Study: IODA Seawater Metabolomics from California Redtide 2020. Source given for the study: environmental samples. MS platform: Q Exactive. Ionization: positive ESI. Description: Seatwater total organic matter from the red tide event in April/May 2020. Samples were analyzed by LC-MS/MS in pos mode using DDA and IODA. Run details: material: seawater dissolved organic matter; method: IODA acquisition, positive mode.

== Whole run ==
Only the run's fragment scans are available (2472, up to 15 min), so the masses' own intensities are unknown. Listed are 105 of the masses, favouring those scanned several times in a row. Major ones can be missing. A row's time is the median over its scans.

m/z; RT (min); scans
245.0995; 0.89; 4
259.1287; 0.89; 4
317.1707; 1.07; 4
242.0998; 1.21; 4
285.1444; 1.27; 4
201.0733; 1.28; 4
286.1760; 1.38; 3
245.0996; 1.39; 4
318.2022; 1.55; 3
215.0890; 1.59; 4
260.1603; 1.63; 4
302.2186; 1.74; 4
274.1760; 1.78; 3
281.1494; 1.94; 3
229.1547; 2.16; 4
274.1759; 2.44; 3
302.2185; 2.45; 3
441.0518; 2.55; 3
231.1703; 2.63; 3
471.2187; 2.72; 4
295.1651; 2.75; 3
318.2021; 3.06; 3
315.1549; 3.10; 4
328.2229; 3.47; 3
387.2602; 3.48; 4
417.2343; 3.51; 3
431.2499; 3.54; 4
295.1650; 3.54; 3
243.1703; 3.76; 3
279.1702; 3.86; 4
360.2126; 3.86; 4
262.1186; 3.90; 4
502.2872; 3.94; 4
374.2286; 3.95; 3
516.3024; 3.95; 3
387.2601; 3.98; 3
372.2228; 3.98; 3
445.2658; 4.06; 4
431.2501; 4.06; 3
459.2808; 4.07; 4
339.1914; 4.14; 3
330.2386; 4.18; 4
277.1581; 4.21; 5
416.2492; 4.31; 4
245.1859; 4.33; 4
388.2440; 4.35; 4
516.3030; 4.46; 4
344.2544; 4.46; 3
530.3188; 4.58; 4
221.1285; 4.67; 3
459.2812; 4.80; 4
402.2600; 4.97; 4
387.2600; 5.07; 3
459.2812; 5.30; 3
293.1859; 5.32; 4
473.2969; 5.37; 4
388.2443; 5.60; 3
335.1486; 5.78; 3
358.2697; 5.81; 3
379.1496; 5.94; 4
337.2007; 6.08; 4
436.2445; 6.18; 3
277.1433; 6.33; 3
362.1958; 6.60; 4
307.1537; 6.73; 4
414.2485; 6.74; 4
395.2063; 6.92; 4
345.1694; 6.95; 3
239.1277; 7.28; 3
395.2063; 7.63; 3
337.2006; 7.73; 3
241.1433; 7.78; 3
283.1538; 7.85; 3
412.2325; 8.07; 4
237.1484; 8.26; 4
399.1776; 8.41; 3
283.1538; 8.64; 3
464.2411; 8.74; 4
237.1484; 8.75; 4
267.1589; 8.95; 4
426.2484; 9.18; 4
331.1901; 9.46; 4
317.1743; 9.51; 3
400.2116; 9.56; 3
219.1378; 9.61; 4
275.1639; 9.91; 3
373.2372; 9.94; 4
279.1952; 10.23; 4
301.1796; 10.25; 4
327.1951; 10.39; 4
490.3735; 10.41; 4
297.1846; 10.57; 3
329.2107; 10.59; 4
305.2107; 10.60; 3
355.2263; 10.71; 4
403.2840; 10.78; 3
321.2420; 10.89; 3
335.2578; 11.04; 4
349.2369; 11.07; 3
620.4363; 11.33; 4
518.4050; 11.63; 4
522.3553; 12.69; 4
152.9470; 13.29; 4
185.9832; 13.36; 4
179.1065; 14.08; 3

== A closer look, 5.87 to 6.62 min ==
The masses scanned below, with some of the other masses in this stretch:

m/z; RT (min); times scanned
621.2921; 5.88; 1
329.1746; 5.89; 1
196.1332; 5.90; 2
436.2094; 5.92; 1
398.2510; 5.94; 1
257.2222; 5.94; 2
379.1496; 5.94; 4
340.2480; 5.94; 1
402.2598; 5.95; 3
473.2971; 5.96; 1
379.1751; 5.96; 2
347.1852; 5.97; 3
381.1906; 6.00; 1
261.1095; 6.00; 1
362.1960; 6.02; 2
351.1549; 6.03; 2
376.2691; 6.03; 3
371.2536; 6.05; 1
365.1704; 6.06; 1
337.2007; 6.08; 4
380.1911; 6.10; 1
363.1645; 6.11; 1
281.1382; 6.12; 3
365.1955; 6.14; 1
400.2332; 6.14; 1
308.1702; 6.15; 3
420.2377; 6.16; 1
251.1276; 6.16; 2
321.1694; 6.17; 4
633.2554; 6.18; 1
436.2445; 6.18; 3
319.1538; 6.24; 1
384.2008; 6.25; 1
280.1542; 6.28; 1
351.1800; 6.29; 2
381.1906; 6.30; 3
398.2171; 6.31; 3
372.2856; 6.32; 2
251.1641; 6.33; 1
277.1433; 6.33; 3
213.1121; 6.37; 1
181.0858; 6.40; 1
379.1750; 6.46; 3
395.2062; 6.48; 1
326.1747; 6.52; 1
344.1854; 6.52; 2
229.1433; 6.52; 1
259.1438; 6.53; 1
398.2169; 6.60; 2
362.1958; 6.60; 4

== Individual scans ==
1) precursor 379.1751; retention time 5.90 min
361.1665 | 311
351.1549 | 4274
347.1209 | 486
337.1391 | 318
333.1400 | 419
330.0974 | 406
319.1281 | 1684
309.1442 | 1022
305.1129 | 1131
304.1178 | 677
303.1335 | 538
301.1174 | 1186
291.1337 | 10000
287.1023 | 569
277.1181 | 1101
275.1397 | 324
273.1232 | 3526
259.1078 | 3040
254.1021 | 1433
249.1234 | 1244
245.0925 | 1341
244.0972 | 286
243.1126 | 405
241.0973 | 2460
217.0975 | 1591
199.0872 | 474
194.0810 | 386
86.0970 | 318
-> Likely metal adduct ion. Estimated probability 0.51.

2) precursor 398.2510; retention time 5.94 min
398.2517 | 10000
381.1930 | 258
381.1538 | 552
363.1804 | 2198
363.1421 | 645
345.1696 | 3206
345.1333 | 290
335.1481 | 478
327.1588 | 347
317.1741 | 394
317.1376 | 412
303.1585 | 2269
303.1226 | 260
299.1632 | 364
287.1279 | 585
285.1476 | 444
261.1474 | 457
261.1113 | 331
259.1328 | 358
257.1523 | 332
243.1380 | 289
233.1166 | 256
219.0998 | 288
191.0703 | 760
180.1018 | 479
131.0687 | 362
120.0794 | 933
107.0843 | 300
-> The ion is C19H37NNaO6+. This ion alone may not settle the call.

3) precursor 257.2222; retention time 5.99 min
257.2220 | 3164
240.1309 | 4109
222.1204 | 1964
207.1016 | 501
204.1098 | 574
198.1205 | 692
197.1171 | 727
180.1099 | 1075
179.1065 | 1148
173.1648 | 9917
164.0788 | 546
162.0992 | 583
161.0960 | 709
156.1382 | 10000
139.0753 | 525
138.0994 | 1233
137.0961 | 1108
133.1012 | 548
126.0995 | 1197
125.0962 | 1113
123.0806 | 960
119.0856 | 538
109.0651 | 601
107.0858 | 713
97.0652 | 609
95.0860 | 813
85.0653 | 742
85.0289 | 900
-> Likely formula C14H28N2O2 ([M+H]+, ion C14H29N2O2+). A better scan would help confirm this. Estimated probability 0.92.
Peaks: 85.0289: C4H5O2+; 85.0653: C5H9O+; 95.0860: C7H11+; 97.0652: C6H9O+; 107.0858: C8H11+; 109.0651: C7H9O+; 119.0856: C9H11+; 123.0806: C8H11O+; 125.0962: C8H13O+; 137.0961: C9H13O+; 139.0753: C8H11O2+; 156.1382: C9H18NO+; 173.1648: C9H21N2O+; 257.2220: C14H29N2O2+ precursor

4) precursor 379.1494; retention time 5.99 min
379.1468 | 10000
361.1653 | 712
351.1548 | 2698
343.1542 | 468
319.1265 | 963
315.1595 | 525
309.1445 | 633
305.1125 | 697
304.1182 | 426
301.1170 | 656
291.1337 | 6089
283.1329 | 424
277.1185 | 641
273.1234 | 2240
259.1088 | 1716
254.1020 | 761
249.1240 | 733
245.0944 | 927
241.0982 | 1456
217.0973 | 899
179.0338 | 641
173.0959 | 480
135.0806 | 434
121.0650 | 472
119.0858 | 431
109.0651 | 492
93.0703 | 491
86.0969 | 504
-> Losses from the precursor: CO to 351.1548, C6H10O5 to 217.0973. Small ions: 121.0650 C8H9O+, 119.0858 C9H11+, 109.0651 C7H9O+, 93.0703 C7H9+, 86.0969 C5H12N+. No formula scored well. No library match.

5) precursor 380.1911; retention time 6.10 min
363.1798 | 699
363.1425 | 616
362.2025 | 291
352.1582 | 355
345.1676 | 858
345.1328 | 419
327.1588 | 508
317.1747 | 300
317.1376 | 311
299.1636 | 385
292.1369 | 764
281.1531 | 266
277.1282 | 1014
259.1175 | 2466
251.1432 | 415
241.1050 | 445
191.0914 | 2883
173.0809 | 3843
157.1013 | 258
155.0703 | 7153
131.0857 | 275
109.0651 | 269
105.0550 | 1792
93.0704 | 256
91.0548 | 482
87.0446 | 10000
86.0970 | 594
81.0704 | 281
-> [M+NH4]+ of C16H26O9; best candidate, uncertain: CC(O)CC(=O)OC(C)CC(=O)OC(C)CC(=O)OC(C)CC(=O)O. Estimated probability 0.70.
Chance of each structure for C16H26O9 [M+NH4]+: CC(O)CC(=O)OC(C)CC(=O)OC(C)CC(=O)OC(C)CC(=O)O, p=0.70; not listed, p=0.30
Peaks: 87.0446: C4H7O2+; 91.0548: C7H7+; 105.0550: C4H9O3+; 155.0703: C8H11O3+; 173.0809: C8H13O4+; 191.0914: C8H15O5+; 259.1175: C12H19O6+; 277.1282: C12H21O7+

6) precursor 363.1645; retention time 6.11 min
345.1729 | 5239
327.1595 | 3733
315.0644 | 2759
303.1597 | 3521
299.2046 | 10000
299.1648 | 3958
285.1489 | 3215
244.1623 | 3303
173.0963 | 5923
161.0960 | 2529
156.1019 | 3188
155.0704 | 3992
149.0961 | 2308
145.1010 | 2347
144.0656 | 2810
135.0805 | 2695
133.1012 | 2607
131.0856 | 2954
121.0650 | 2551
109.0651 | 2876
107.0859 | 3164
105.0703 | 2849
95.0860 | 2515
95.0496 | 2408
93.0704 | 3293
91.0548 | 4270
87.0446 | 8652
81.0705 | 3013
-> Comes out with scan 5, and together they fit one molecule, C16H26O9, as [M+NH4]+ there and [M+H]+ here. That would make the ion C16H27O9+.
Chance of each structure: CC(O)CC(=O)OC(C)CC(=O)OC(C)CC(=O)OC(C)CC(=O)O as [M+H]+, p=0.26; CC(O)CC(=O)OCC(OC(=O)CC(C)O)C(CO)OC(=O)CC(C)O as [M+H-H2O]+, p=0.04; CC(O)CC(=O)OCC(O)C(COC(=O)CC(C)O)OC(=O)CC(C)O as [M+H-H2O]+, p=0.04; not listed, p=0.66
Peaks: 81.0705: C6H9+; 87.0446: C4H7O2+; 91.0548: C7H7+; 93.0704: C7H9+; 95.0496: C6H7O+; 95.0860: C7H11+; 105.0703: C8H9+; 107.0859: C8H11+; 109.0651: C7H9O+; 121.0650: C8H9O+; 155.0704: C8H11O3+; 161.0960: C11H13O+; 173.0963: C12H13O+

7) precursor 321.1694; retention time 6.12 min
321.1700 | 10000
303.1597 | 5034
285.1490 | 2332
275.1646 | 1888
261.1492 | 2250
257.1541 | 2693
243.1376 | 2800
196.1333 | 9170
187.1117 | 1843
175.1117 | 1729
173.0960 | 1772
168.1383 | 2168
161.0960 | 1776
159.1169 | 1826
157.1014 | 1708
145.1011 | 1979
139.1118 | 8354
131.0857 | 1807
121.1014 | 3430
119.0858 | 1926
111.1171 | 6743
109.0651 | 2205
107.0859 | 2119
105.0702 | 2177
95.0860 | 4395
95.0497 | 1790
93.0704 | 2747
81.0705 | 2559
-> The ion is C18H25O5+. Estimated probability 0.97.
Peaks: 81.0705: C6H9+; 93.0704: C7H9+; 95.0497: C6H7O+; 95.0860: C7H11+; 105.0702: C8H9+; 107.0859: C8H11+; 109.0651: C7H9O+; 111.1171: C8H15+; 119.0858: C9H11+; 139.1118: C9H15O+; 157.1014: C12H13+; 159.1169: C12H15+; 161.0960: C11H13O+; 173.0960: C12H13O+; 175.1117: C12H15O+; 187.1117: C13H15O+; 243.1376: C16H19O2+; 257.1541: C17H21O2+; 261.1492: C16H21O3+; 275.1646: C17H23O3+; 285.1490: C18H21O3+; 303.1597: C18H23O4+; 321.1700: C18H25O5+ precursor

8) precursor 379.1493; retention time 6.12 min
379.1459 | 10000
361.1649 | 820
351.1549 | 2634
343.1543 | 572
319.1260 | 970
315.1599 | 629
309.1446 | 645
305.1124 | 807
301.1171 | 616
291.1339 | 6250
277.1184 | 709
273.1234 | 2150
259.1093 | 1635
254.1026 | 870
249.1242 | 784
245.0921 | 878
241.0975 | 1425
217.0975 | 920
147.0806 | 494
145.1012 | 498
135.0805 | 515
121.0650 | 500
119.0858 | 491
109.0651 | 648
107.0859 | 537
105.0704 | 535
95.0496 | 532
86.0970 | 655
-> Losses from the precursor: CO to 351.1549, C6H10O5 to 217.0975. Small ions: 121.0650 C8H9O+, 119.0858 C9H11+, 109.0651 C7H9O+, 107.0859 C8H11+, 105.0704 C8H9+, 95.0496 C6H7O+. Ranked ion formulas (unconfirmed): C18H23N2O7+, score 0.13. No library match.

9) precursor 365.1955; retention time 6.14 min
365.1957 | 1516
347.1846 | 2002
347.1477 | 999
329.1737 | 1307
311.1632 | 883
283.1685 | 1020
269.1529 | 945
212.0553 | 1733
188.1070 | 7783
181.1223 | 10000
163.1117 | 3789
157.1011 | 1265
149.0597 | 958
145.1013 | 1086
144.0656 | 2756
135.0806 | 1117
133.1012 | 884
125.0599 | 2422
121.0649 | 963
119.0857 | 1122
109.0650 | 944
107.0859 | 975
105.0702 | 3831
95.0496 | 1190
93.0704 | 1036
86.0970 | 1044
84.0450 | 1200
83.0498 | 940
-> Losses from the precursor: H2O to 347.1846, 2 H2O to 329.1737. Small ions: 163.1117 C11H15O+, 157.1011 C12H13+, 144.0656 C6H10NO3+, 125.0599 C7H9O2+, 121.0649 C8H9O+, 119.0857 C9H11+, 109.0650 C7H9O+, 107.0859 C8H11+, 105.0702 C8H9+, 95.0496 C6H7O+, 93.0704 C7H9+. No formula scored well. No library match.

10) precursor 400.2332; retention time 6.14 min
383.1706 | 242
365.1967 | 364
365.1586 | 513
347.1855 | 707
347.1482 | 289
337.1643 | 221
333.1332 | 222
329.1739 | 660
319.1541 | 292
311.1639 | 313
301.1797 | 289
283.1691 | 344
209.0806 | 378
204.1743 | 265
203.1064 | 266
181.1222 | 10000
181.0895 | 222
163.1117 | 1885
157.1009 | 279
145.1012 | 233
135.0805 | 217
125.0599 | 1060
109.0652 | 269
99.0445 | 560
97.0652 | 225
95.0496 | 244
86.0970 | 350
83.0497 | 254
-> Likely formula C20H30O7 ([M+NH4]+, ion C20H34NO7+). A better scan would help confirm this. Estimated probability 0.72.
Peaks: 99.0445: C5H7O2+; 125.0599: C7H9O2+; 163.1117: C11H15O+; 181.1222: C11H17O2+; 347.1855: C20H27O5+

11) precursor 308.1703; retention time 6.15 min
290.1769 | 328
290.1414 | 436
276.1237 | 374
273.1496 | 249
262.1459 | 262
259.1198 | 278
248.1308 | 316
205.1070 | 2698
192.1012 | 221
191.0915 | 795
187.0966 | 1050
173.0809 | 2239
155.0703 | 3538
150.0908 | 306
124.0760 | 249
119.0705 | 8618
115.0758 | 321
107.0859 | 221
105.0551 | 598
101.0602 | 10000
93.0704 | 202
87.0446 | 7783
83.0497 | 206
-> [M+NH4]+ of C13H22O7; best candidate, uncertain: COC(=O)CC(C)OC(=O)CC(C)OC(=O)CC(C)O. Estimated probability 0.51. Likely class: Carboxylic acids and derivatives.
Chance of each structure for C13H22O7 [M+NH4]+: COC(=O)CC(C)OC(=O)CC(C)OC(=O)CC(C)O, p=0.51; not listed, p=0.49
Peaks: 87.0446: C4H7O2+; 101.0602: C5H9O2+; 105.0551: C4H9O3+; 119.0705: C5H11O3+; 155.0703: C8H11O3+; 173.0809: C8H13O4+; 187.0966: C9H15O4+; 191.0915: C8H15O5+; 205.1070: C9H17O5+

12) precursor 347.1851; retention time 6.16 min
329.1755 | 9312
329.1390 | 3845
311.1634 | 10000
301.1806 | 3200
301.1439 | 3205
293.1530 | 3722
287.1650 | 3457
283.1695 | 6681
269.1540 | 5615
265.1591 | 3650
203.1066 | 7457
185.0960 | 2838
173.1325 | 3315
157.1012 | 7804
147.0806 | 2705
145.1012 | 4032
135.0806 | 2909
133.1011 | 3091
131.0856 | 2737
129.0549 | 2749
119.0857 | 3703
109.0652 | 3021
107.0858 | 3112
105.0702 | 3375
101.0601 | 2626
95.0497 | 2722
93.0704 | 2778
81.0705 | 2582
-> Losses from the precursor: H2O to 329.1755, 2 H2O to 311.1634, 3 H2O to 293.1530, CH2O2 + H2O to 283.1695. Ranked ion formulas (unconfirmed): C20H27O5+, score 0.96. Under C20H27O5+: fragments: 329.1755 C20H25O4+, 311.1634 C20H23O3+, 301.1806 C19H25O3+, 301.1439 C18H21O4+, 293.1530 C20H21O2+, 287.1650 C18H23O3+, 283.1695 C19H23O2+, 269.1540 C18H21O2+, 265.1591 C19H21O+, 203.1066 C13H15O2+, 185.0960 C13H13O+, 173.1325 C13H17+, 157.1012 C12H13+, 147.0806 C10H11O+, 129.0549 C6H9O3+, 119.0857 C9H11+, 109.0652 C7H9O+, 107.0858 C8H11+, 105.0702 C8H9+, 101.0601 C5H9O2+, 95.0497 C6H7O+, 93.0704 C7H9+, 81.0705 C6H9+. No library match. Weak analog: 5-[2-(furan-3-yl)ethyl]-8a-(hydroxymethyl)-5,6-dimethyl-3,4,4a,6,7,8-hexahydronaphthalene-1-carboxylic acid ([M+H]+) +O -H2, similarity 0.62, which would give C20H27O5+.

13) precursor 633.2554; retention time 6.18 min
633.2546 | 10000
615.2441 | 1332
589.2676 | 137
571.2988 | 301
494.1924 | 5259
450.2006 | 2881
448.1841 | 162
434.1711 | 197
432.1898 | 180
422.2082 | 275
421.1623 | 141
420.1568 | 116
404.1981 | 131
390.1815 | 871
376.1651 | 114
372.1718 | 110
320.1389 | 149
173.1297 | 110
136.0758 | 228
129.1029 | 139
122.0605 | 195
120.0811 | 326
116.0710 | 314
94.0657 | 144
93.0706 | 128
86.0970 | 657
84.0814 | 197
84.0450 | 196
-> Best ion formula, uncertain: C33H37N4O9+. Estimated probability 0.79.
Peaks: 86.0970: C5H12N+; 116.0710: C5H10NO2+; 120.0811: C8H10N+; 136.0758: C8H10NO+; 390.1815: C23H24N3O3+; 422.2082: C24H28N3O4+; 450.2006: C22H30N2O8+•; 494.1924: C26H28N3O7+; 615.2441: C33H35N4O8+; 633.2546: C33H37N4O9+ precursor

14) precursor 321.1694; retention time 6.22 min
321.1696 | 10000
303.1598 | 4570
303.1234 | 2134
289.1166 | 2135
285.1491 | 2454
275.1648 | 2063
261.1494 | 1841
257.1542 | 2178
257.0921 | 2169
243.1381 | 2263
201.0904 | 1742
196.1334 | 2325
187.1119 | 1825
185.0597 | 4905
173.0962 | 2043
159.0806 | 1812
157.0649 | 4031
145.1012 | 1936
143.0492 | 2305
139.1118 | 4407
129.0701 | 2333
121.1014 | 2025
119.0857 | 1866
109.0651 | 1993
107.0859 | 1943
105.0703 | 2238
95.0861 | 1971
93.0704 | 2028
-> The ion is C18H25O5+. Estimated probability 0.91.
Peaks: 93.0704: C7H9+; 95.0861: C7H11+; 105.0703: C8H9+; 107.0859: C8H11+; 109.0651: C7H9O+; 119.0857: C9H11+; 129.0701: C10H9+; 139.1118: C9H15O+; 143.0492: C10H7O+; 157.0649: C11H9O+; 159.0806: C11H11O+; 173.0962: C12H13O+; 187.1119: C13H15O+; 201.0904: C13H13O2+; 243.1381: C16H19O2+; 257.1542: C17H21O2+; 261.1494: C16H21O3+; 275.1648: C17H23O3+; 285.1491: C18H21O3+; 303.1598: C18H23O4+; 321.1696: C18H25O5+ precursor

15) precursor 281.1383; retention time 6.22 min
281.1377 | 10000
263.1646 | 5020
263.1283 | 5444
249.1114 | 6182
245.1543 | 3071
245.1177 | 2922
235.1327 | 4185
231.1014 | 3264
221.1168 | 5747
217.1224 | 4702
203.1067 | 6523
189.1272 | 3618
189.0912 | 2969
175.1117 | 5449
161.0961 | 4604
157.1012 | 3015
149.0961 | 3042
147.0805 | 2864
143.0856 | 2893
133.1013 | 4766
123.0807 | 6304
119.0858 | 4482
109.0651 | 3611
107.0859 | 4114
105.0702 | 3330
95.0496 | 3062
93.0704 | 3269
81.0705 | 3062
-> Likely formula C15H20O5 ([M+H]+, ion C15H21O5+). Estimated probability 0.83.
Peaks: 81.0705: C6H9+; 93.0704: C7H9+; 95.0496: C6H7O+; 105.0702: C8H9+; 107.0859: C8H11+; 109.0651: C7H9O+; 119.0858: C9H11+; 123.0807: C8H11O+; 143.0856: C11H11+; 147.0805: C10H11O+; 157.1012: C12H13+; 161.0961: C11H13O+; 175.1117: C12H15O+; 189.0912: C12H13O2+; 189.1272: C13H17O+; 203.1067: C13H15O2+; 217.1224: C14H17O2+; 221.1168: C13H17O3+; 231.1014: C14H15O3+; 235.1327: C14H19O3+; 245.1177: C15H17O3+; 249.1114: C14H17O4+; 263.1283: C15H19O4+; 281.1377: C15H21O5+ precursor

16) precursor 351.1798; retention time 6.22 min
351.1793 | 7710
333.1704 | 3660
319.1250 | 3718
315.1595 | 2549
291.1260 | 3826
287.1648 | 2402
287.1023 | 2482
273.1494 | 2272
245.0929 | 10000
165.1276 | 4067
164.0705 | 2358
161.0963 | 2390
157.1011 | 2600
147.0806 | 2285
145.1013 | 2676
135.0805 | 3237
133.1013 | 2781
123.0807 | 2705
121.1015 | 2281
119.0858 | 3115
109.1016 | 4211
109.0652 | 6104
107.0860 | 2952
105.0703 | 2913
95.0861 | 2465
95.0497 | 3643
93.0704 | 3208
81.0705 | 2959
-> Likely formula C19H26O6 ([M+H]+, ion C19H27O6+). Estimated probability 0.76.
Peaks: 81.0705: C6H9+; 93.0704: C7H9+; 95.0497: C6H7O+; 95.0861: C7H11+; 105.0703: C8H9+; 107.0860: C8H11+; 109.0652: C7H9O+; 109.1016: C8H13+; 119.0858: C9H11+; 123.0807: C8H11O+; 147.0806: C10H11O+; 157.1011: C12H13+; 161.0963: C11H13O+; 165.1276: C11H17O+; 273.1494: C17H21O3+; 287.1648: C18H23O3+; 315.1595: C19H23O4+; 333.1704: C19H25O5+; 351.1793: C19H27O6+ precursor

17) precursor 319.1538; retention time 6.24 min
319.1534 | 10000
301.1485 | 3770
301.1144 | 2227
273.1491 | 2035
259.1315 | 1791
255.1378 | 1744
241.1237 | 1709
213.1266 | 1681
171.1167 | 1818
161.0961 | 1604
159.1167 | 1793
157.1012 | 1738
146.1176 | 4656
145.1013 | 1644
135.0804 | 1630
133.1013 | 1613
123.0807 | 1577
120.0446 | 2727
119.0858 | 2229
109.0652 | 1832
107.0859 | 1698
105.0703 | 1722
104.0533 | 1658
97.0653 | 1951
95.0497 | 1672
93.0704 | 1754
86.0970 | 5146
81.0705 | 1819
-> Losses from the precursor: CH2O2 to 273.1491, CH2O2 + H2O to 255.1378, C6H10O5 to 157.1012. Small ions: 171.1167 C13H15+, 159.1167 C12H15+, 157.1012 C12H13+, 146.1176 C7H16NO2+, 123.0807 C8H11O+, 119.0858 C9H11+, 109.0652 C7H9O+, 107.0859 C8H11+, 105.0703 C8H9+, 97.0653 C6H9O+, 95.0497 C6H7O+, 93.0704 C7H9+. No formula scored well. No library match.

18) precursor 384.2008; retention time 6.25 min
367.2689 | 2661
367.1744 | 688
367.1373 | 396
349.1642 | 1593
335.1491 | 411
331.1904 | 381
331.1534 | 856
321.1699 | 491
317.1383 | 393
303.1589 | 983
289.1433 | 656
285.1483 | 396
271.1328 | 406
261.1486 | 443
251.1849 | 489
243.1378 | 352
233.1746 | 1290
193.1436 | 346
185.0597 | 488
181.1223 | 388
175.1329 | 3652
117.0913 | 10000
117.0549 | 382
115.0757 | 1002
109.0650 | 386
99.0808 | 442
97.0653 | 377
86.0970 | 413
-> Likely formula C19H26O7 ([M+NH4]+, ion C19H30NO7+). Estimated probability 0.88.
Peaks: 99.0808: C6H11O+; 115.0757: C6H11O2+; 117.0913: C6H13O2+; 175.1329: C9H19O3+; 185.0597: C12H9O2+; 233.1746: C12H25O4+; 261.1486: C16H21O3+; 271.1328: C17H19O3+; 289.1433: C17H21O4+; 303.1589: C18H23O4+; 321.1699: C18H25O5+; 331.1534: C19H23O5+; 335.1491: C18H23O6+; 349.1642: C19H25O6+; 367.1744: C19H27O7+

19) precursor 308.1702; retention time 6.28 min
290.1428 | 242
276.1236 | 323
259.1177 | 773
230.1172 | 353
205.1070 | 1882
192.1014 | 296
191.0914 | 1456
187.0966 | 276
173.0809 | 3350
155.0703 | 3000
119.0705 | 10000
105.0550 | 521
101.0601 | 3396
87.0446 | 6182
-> [M+NH4]+ of C13H22O7; best candidate, uncertain: COC(=O)CC(C)OC(=O)CC(C)OC(=O)CC(C)O. Estimated probability 0.50.
Chance of each structure for C13H22O7 [M+NH4]+: COC(=O)CC(C)OC(=O)CC(C)OC(=O)CC(C)O, p=0.50; not listed, p=0.50
Peaks: 87.0446: C4H7O2+; 101.0601: C5H9O2+; 105.0550: C4H9O3+; 119.0705: C5H11O3+; 155.0703: C8H11O3+; 173.0809: C8H13O4+; 191.0914: C8H15O5+; 205.1070: C9H17O5+; 259.1177: C12H19O6+

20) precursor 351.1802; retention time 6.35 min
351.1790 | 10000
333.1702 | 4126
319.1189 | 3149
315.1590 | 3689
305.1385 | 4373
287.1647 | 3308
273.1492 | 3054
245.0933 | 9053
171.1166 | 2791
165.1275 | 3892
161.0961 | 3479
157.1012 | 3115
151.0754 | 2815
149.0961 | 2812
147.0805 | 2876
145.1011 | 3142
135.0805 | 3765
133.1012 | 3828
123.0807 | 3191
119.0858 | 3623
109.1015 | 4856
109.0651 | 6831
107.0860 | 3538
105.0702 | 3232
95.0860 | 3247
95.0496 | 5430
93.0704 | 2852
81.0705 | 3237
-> Likely formula C19H26O6 ([M+H]+, ion C19H27O6+). Estimated probability 0.77.
Peaks: 81.0705: C6H9+; 93.0704: C7H9+; 95.0496: C6H7O+; 95.0860: C7H11+; 105.0702: C8H9+; 107.0860: C8H11+; 109.0651: C7H9O+; 109.1015: C8H13+; 119.0858: C9H11+; 123.0807: C8H11O+; 147.0805: C10H11O+; 151.0754: C9H11O2+; 157.1012: C12H13+; 161.0961: C11H13O+; 165.1275: C11H17O+; 171.1166: C13H15+; 273.1492: C17H21O3+; 287.1647: C18H23O3+; 305.1385: C17H21O5+; 315.1590: C19H23O4+; 333.1702: C19H25O5+; 351.1790: C19H27O6+ precursor

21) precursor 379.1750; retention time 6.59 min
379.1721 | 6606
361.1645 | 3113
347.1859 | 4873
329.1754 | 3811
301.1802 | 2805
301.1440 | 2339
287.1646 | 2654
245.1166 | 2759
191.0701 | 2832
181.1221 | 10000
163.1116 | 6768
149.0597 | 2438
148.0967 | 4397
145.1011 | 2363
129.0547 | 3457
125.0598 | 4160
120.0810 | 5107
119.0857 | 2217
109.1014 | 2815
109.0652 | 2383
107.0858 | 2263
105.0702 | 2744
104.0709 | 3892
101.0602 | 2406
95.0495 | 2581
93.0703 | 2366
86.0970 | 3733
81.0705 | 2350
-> Losses from the precursor: H2O to 361.1645. Small ions: 163.1116 C11H15O+, 148.0967 C6H14NO3+, 129.0547 C6H9O3+, 125.0598 C7H9O2+, 120.0810 C8H10N+, 119.0857 C9H11+, 109.1014 C8H13+, 109.0652 C7H9O+, 107.0858 C8H11+, 105.0702 C8H9+, 104.0709 C4H10NO2+, 101.0602 C5H9O2+, 95.0495 C6H7O+, 93.0703 C7H9+, 86.0970 C5H12N+. Possible markers: 120.0810 (phenylalanine immonium), 86.0970 (leucine or isoleucine immonium). No formula scored well. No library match.

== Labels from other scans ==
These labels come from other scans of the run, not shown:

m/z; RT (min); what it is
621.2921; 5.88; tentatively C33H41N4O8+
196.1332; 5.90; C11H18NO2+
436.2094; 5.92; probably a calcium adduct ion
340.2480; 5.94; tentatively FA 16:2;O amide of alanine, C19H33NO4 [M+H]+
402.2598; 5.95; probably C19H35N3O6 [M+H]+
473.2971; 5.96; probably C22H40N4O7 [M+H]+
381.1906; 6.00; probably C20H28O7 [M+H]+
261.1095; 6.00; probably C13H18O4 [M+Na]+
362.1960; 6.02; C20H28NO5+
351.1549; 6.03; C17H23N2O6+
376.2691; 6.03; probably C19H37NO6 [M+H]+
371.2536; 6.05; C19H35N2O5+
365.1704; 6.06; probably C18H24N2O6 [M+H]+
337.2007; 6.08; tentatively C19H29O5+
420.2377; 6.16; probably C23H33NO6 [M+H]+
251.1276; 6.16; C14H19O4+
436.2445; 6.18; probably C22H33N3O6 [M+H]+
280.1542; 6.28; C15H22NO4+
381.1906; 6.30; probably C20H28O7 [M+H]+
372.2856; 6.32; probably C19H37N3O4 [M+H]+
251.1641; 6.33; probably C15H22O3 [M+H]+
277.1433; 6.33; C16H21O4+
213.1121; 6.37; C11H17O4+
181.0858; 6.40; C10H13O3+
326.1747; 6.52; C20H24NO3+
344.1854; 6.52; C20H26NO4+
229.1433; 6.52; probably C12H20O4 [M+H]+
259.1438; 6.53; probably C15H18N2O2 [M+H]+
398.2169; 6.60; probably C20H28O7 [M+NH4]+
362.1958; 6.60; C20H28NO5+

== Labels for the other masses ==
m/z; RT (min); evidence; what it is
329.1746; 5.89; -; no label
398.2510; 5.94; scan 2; probably C19H37NNaO6+
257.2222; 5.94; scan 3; probably C14H28N2O2 [M+H]+
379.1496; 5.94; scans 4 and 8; no label
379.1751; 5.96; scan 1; probably a metal adduct ion
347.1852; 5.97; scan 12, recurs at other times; no label (perhaps background, or a peak's tail)
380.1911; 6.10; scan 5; tentatively CC(O)CC(=O)OC(C)CC(=O)OC(C)CC(=O)OC(C)CC(=O)O, C16H26O9 [M+NH4]+
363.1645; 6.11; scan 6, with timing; probably [M+H]+ of the molecule that gives 380.1911 (C16H26O9)
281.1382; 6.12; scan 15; probably C15H20O5 [M+H]+
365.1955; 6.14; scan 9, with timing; probably [M+H-H2O]+ of the molecule that gives 400.2332 (C20H30O7)
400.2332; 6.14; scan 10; probably C20H30O7 [M+NH4]+
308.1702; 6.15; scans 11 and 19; tentatively COC(=O)CC(C)OC(=O)CC(C)OC(=O)CC(C)O, C13H22O7 [M+NH4]+
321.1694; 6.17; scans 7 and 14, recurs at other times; C18H25O5+ (perhaps background, or a peak's tail)
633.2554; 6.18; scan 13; tentatively C33H37N4O9+
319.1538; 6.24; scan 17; no label
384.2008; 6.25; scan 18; probably C19H26O7 [M+NH4]+
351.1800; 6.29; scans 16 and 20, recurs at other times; probably C19H26O6 [M+H]+ (perhaps background, or a peak's tail)
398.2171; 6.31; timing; probably [M+NH4]+ of the molecule that gives 381.1906 (C20H28O7)
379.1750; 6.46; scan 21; no label
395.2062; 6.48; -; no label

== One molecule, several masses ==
- At 6.10 min, 2 masses probably come from one molecule, tentatively CC(O)CC(=O)OC(C)CC(=O)OC(C)CC(=O)OC(C)CC(=O)O (C16H26O9): 380.1911 [M+NH4]+ and 363.1645 [M+H]+.
- At 6.14 min, 2 masses probably come from one molecule, C20H30O7: 400.2332 [M+NH4]+ and 365.1955 [M+H-H2O]+.
- At 6.30 min, 2 masses probably come from one molecule, C20H28O7: 381.1906 [M+H]+ and 398.2171 [M+NH4]+.